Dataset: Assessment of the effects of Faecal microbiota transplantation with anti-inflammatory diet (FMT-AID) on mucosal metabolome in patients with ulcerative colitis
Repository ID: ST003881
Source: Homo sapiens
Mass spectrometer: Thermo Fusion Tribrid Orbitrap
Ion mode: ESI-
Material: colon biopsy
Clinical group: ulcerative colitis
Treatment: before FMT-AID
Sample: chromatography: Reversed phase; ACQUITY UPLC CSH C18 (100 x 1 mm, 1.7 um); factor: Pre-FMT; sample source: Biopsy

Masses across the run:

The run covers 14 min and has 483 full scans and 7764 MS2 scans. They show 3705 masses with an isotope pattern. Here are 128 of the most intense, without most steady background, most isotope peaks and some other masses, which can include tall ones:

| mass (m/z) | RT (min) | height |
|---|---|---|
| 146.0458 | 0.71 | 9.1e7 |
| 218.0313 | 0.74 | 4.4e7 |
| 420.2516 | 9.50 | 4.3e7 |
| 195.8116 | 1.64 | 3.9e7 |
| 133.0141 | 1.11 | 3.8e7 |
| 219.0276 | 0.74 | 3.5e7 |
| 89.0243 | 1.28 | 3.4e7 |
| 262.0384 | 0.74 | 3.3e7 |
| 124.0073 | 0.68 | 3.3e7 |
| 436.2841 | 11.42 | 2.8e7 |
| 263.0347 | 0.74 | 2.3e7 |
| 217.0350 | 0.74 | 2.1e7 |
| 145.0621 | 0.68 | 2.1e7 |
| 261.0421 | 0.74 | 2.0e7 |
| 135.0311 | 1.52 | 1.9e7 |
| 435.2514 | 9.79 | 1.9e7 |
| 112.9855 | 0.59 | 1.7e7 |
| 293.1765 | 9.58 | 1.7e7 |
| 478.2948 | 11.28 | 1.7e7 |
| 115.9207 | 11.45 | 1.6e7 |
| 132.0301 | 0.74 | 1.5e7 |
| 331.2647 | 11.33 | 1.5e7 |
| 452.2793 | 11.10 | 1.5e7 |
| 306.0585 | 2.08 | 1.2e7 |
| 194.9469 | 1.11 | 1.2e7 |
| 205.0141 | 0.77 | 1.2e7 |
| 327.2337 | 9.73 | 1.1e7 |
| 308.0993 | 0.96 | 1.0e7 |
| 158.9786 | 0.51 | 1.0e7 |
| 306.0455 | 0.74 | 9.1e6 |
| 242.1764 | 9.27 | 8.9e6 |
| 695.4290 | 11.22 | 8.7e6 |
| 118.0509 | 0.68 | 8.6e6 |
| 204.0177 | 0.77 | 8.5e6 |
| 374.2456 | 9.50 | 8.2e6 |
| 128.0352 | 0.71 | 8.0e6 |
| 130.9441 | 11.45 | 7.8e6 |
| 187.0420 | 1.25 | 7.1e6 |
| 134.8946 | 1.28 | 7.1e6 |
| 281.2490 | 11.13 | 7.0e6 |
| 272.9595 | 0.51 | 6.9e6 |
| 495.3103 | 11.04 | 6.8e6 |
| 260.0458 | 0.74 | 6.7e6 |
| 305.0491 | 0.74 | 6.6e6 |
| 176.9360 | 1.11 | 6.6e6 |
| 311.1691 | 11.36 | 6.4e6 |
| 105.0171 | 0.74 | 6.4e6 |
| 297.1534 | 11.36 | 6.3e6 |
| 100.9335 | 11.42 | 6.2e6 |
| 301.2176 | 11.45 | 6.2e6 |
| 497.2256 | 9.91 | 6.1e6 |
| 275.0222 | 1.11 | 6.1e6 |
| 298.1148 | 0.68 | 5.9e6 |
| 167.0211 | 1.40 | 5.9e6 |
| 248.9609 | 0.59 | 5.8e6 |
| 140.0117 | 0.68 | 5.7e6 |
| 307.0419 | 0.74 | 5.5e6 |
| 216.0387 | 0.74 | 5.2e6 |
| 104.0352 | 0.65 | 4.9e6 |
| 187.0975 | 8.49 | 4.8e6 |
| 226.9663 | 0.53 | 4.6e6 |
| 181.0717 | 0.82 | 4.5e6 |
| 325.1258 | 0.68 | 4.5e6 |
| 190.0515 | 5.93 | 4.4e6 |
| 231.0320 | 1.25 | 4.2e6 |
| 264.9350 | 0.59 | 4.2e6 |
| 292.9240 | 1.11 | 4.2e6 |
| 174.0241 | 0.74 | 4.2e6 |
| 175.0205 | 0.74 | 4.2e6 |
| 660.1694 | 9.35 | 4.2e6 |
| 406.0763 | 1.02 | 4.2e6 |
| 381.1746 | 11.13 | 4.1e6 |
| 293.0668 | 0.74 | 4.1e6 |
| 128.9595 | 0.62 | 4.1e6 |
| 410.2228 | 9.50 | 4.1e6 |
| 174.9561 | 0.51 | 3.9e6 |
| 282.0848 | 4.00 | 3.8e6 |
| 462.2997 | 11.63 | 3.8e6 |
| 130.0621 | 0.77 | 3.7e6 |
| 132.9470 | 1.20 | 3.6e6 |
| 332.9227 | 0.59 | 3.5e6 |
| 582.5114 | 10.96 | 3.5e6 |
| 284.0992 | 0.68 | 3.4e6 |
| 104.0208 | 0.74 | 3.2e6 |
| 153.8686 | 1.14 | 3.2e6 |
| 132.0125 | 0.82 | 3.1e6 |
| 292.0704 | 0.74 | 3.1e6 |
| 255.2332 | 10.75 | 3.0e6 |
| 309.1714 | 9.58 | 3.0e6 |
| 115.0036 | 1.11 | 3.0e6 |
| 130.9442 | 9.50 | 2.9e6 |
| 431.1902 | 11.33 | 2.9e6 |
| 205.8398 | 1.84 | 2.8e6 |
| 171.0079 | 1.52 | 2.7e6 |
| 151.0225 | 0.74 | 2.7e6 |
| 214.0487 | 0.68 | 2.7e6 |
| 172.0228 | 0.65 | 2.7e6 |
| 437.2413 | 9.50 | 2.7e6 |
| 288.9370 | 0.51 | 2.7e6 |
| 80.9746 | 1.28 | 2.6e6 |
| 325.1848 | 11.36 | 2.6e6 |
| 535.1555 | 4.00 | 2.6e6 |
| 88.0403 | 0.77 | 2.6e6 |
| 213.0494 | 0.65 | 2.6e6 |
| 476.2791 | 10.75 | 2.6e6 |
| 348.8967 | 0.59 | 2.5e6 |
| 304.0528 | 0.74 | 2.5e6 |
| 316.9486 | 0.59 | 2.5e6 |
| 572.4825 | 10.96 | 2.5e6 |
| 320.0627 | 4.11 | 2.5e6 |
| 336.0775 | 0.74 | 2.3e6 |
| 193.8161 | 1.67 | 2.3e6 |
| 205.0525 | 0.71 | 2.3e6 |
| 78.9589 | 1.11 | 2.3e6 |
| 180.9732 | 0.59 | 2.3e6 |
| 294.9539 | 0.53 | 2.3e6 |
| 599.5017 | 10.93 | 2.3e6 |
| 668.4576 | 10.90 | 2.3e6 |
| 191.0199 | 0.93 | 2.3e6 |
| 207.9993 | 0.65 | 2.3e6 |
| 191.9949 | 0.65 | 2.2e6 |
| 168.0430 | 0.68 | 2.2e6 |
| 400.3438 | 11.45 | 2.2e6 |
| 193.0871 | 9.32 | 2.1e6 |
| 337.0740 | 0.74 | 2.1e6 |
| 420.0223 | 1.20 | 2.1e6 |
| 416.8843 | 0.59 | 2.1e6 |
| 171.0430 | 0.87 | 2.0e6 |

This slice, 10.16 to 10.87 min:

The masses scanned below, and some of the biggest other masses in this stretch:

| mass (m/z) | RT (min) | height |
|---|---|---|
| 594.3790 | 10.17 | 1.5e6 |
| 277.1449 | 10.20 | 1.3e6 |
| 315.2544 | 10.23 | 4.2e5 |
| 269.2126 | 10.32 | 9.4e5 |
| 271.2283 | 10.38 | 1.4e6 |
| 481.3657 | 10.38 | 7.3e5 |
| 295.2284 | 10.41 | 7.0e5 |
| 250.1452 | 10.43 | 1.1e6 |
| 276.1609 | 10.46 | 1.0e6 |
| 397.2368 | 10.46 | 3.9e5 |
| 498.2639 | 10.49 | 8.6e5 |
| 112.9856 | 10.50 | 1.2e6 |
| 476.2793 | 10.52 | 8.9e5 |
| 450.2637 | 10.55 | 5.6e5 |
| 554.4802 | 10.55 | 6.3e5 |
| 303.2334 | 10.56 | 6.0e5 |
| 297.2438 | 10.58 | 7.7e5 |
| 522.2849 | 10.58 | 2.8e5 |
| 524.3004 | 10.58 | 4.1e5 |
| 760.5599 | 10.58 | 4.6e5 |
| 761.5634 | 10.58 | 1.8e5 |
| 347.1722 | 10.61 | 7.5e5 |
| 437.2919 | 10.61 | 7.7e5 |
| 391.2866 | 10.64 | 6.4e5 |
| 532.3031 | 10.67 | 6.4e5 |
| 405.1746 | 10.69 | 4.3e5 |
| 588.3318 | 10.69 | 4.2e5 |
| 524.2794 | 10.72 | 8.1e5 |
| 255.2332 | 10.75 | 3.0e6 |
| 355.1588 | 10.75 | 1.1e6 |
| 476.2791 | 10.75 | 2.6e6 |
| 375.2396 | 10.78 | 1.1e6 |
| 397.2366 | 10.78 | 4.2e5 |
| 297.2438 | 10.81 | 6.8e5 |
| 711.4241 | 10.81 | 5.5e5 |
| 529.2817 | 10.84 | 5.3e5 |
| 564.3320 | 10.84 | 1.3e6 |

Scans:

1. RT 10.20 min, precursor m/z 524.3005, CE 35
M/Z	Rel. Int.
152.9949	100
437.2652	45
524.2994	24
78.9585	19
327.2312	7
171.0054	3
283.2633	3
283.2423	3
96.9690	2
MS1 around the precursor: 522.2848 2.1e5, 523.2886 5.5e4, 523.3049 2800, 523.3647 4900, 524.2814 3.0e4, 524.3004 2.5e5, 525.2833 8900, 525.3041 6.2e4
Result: LPS 18:0, C24H48NO9P, [M-H]- (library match).
Peak formulas, by exact mass: 524.2994 precursor | 437.2652 C21H42O7P- | 283.2633 C18H35O2- | 171.0054 C3H8O6P- | 152.9949 C3H6O5P- | 78.9585 O3P-

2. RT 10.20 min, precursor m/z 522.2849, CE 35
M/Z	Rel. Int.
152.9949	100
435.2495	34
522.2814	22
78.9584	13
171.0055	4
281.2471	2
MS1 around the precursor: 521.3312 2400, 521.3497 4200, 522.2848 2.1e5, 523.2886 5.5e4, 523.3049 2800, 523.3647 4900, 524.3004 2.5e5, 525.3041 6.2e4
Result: C24H46NO9P, seen as [M-H]-: LPS 18:1. The chain is known only by its carbons and double bonds.
Peak formulas, by exact mass: 522.2814 precursor | 435.2495 C21H40O7P- | 281.2471 C18H33O2- | 171.0055 C3H8O6P- | 152.9949 C3H6O5P- | 78.9584 O3P-

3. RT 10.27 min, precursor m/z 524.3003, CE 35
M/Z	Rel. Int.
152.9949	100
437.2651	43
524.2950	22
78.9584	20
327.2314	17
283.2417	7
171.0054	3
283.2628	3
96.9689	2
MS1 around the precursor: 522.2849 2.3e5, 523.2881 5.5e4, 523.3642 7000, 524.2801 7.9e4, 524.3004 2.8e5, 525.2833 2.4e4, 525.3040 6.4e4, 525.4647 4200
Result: [M-H]- of LPS 18:0, C24H48NO9P; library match, given at the level the spectrum supports. The spectrum gives chain length, not branching or attachment site.
Peak formulas, by exact mass: 524.2950 precursor | 437.2651 C21H42O7P- | 283.2628 C18H35O2- | 171.0054 C3H8O6P- | 152.9949 C3H6O5P- | 78.9584 O3P-

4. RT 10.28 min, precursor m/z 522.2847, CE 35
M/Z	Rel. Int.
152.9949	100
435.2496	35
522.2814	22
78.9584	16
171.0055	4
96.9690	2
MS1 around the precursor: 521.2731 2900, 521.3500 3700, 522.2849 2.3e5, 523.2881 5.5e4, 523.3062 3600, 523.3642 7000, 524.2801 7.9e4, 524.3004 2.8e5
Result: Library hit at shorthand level: LPS 18:1 | C24H46NO9P | [M-H]-. Compound class: lysophosphatidylserine.
Peak formulas, by exact mass: 522.2814 precursor | 435.2496 C21H40O7P- | 171.0055 C3H8O6P- | 152.9949 C3H6O5P- | 96.9690 H2O4P- | 78.9584 O3P-

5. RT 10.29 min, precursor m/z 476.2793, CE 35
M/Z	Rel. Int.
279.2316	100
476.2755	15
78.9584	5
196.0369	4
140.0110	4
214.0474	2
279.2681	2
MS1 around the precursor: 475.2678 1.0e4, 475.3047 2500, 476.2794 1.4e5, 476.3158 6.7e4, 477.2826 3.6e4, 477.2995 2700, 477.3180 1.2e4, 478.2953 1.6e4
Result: [M-H]- of LPE 18:2, C23H44NO7P (rule-based lipid annotation). The chain is known only by its carbons and double bonds.
Peak formulas, by exact mass: 476.2755 precursor | 279.2316 C18H31O2- | 196.0369 C5H11NO5P- | 140.0110 C2H7NO4P- | 78.9584 O3P-

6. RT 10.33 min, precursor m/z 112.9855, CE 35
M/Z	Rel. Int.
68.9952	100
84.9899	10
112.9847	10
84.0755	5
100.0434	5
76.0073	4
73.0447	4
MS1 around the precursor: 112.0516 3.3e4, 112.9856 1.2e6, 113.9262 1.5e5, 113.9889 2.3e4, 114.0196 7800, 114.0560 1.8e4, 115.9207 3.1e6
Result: Composition C2F3O2-; not identified further. Class: Carboxylic acids and derivatives.
Peak formulas, by exact mass: 112.9847 precursor | 84.9899 CF3O- | 68.9952 CF3-

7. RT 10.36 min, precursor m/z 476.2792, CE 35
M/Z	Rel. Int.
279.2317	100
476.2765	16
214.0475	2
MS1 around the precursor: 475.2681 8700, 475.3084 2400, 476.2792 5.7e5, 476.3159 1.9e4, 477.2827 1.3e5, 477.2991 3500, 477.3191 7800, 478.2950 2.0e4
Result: LPE 18:2, C23H44NO7P, [M-H]-; lysophosphatidylethanolamine by its class-specific fragments.
Peak formulas, by exact mass: 476.2765 precursor | 279.2317 C18H31O2-

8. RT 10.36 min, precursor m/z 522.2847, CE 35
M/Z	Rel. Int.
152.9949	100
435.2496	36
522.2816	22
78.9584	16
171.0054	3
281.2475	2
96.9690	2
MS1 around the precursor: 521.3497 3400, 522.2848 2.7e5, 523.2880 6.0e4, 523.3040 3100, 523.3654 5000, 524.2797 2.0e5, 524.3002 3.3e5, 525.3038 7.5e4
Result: Elutes with scan 5, and the two masses fit one molecule, C23H44NO7P, as [M-H]- there and [M+HCOO]- here. Going by this scan only: LPS 18:1, C24H46NO9P, [M-H]- (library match). Class: lysophosphatidylserine.
Peak formulas, by exact mass: 522.2816 precursor | 435.2496 C21H40O7P- | 171.0054 C3H8O6P- | 152.9949 C3H6O5P- | 96.9690 H2O4P- | 78.9584 O3P-

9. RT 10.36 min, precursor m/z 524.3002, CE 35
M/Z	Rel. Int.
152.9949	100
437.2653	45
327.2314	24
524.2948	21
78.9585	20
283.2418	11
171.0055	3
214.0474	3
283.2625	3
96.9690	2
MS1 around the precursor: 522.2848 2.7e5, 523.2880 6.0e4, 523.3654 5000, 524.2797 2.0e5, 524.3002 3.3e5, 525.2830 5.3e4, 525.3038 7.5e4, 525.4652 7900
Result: LPS 18:0, C24H48NO9P, [M-H]- (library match). Branching and the place of the chain on the backbone are not determined. Compound class: lysophosphatidylserine.
Peak formulas, by exact mass: 524.2948 precursor | 437.2653 C21H42O7P- | 283.2625 C18H35O2- | 171.0055 C3H8O6P- | 152.9949 C3H6O5P- | 78.9585 O3P-

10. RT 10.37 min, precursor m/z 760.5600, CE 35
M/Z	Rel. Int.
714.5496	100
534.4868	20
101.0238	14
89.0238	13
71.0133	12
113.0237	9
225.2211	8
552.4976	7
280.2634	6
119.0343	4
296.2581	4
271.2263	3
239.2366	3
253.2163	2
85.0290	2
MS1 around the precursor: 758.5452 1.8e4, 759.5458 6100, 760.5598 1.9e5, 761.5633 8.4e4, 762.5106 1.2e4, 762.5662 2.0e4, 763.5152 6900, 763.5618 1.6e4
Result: [M+HCOO]- of HexCer 34:1;O3, C40H77NO9.
Peak formulas, by exact mass: 714.5496 C40H76NO9- | 552.4976 C34H66NO4- | 534.4868 C34H64NO3- | 280.2634 C18H34NO- | 225.2211 C15H29O- | 113.0237 C5H5O3- | 101.0238 C4H5O3- | 89.0238 C3H5O3- | 71.0133 C3H3O2-

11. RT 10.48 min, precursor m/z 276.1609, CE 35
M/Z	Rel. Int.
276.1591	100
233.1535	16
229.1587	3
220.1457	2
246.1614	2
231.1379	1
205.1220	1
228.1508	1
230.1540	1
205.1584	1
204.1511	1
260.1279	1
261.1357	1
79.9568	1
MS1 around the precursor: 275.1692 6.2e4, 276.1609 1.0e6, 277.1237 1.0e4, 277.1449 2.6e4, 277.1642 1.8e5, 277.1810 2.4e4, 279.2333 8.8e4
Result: Composition C16H22NO3-; not identified further. Class: Benzene and substituted derivatives.
Peak formulas, by exact mass: 276.1591 precursor | 260.1279 C15H18NO3- | 233.1535 C15H21O2- | 231.1379 C15H19O2- | 230.1540 C15H20NO- | 220.1457 C14H20O2-• | 205.1584 C14H21O- | 205.1220 C13H17O2-

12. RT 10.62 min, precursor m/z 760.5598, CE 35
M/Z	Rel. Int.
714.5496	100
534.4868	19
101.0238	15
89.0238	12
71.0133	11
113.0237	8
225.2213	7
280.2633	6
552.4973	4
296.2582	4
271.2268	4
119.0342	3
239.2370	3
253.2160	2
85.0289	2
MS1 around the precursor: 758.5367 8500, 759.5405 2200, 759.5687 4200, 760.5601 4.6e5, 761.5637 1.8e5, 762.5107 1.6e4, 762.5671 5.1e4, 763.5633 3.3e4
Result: [M+HCOO]- of HexCer 34:1;O3, C40H77NO9.
Peak formulas, by exact mass: 714.5496 C40H76NO9- | 534.4868 C34H64NO3- | 280.2633 C18H34NO- | 225.2213 C15H29O- | 113.0237 C5H5O3- | 101.0238 C4H5O3- | 89.0238 C3H5O3- | 71.0133 C3H3O2-

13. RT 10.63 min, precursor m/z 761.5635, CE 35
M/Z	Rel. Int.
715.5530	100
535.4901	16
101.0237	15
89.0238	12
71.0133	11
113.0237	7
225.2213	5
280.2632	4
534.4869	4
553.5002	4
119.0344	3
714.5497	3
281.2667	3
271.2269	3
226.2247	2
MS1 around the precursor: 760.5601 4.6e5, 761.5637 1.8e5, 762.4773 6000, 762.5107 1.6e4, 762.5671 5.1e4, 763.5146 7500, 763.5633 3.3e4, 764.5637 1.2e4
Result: Composition C41H78NO11-; not identified further. What was isolated is the M+1 isotope of that ion.

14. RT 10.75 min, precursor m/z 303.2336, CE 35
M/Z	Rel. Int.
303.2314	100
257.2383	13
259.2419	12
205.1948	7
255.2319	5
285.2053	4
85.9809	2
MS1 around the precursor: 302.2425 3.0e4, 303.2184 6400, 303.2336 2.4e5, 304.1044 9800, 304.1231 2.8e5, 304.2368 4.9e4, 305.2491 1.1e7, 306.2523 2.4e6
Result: Composition C20H31O2-; not identified further.

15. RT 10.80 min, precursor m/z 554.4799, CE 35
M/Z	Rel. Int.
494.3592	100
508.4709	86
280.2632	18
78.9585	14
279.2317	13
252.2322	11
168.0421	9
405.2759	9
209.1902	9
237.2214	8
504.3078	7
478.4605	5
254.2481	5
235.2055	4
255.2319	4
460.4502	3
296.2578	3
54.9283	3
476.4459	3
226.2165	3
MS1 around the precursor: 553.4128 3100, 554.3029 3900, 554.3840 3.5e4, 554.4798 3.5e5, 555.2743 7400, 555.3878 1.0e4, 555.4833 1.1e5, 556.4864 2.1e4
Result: Composition C33H64NO5-; not identified further. Class: Sphingolipids.
Peak formulas, by exact mass: 508.4709 C32H62NO3- | 478.4605 C31H60NO2- | 280.2632 C18H34NO- | 279.2317 C18H31O2- | 254.2481 C16H32NO- | 252.2322 C16H30NO- | 237.2214 C16H29O- | 235.2055 C16H27O- | 209.1902 C14H25O-

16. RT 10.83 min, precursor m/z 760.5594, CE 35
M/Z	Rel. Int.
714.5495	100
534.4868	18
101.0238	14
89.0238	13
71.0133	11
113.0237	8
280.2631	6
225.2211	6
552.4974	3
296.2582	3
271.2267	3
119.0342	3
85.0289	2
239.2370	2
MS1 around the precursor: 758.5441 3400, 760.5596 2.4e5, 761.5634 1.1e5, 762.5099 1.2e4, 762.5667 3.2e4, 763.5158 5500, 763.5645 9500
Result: [M+HCOO]- of HexCer 34:1;O3, C40H77NO9.
Peak formulas, by exact mass: 714.5495 C40H76NO9- | 534.4868 C34H64NO3- | 280.2631 C18H34NO- | 225.2211 C15H29O- | 113.0237 C5H5O3- | 101.0238 C4H5O3- | 89.0238 C3H5O3- | 71.0133 C3H3O2-

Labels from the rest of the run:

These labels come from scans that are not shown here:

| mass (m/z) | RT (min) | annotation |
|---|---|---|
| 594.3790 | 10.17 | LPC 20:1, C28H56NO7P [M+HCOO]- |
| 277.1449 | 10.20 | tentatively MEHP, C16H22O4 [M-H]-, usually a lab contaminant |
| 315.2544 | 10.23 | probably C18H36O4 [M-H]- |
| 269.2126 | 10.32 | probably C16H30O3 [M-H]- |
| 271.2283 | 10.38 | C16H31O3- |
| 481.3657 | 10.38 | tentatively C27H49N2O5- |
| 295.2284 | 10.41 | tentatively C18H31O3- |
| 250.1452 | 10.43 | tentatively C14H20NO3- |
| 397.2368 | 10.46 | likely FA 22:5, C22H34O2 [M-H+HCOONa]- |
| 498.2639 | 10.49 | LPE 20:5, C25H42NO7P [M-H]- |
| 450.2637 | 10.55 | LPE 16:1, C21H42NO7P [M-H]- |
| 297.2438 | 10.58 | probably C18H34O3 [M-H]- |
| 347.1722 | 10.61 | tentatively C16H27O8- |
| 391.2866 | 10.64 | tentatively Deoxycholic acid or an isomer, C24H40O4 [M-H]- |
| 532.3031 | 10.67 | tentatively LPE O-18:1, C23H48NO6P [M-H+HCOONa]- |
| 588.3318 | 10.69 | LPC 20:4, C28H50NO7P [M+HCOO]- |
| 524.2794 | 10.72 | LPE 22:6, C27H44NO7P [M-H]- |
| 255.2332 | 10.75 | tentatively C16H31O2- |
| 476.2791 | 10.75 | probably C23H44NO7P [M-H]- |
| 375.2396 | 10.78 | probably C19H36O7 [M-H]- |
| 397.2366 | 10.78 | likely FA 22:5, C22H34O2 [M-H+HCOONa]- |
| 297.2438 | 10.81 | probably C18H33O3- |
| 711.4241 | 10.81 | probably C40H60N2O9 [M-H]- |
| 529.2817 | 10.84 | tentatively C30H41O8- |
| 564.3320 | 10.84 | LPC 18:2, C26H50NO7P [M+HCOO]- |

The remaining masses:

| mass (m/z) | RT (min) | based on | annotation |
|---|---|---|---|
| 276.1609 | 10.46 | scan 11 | C16H22NO3- |
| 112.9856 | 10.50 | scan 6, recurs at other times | C2F3O2- (perhaps background, or a peak's tail) |
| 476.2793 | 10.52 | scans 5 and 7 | LPE 18:2, C23H44NO7P [M-H]- |
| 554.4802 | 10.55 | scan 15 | C33H64NO5- |
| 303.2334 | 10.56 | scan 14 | probably C20H31O2- |
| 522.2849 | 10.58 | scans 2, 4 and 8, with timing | putatively LPS 18:1, C24H46NO9P [M-H]-, though it may just be [M+HCOO]- of the molecule that gives 476.2793 (LPE 18:2) |
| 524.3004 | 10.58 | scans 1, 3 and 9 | putatively LPS 18:0, C24H48NO9P [M-H]- |
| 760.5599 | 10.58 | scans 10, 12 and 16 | HexCer 34:1;O3, C40H77NO9 [M+HCOO]- |
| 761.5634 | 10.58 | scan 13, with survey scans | probably an isotope peak of 760.5599 |
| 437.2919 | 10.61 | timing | probably [M+HCOO]- of the molecule that gives 391.2866 (tentatively Deoxycholic acid or an isomer) |
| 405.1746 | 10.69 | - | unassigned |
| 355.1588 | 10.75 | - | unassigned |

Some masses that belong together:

- At 10.64 min, 2 masses probably come from one molecule, tentatively Deoxycholic acid or an isomer (C24H40O4): 391.2866 [M-H]- and 437.2919 [M+HCOO]-.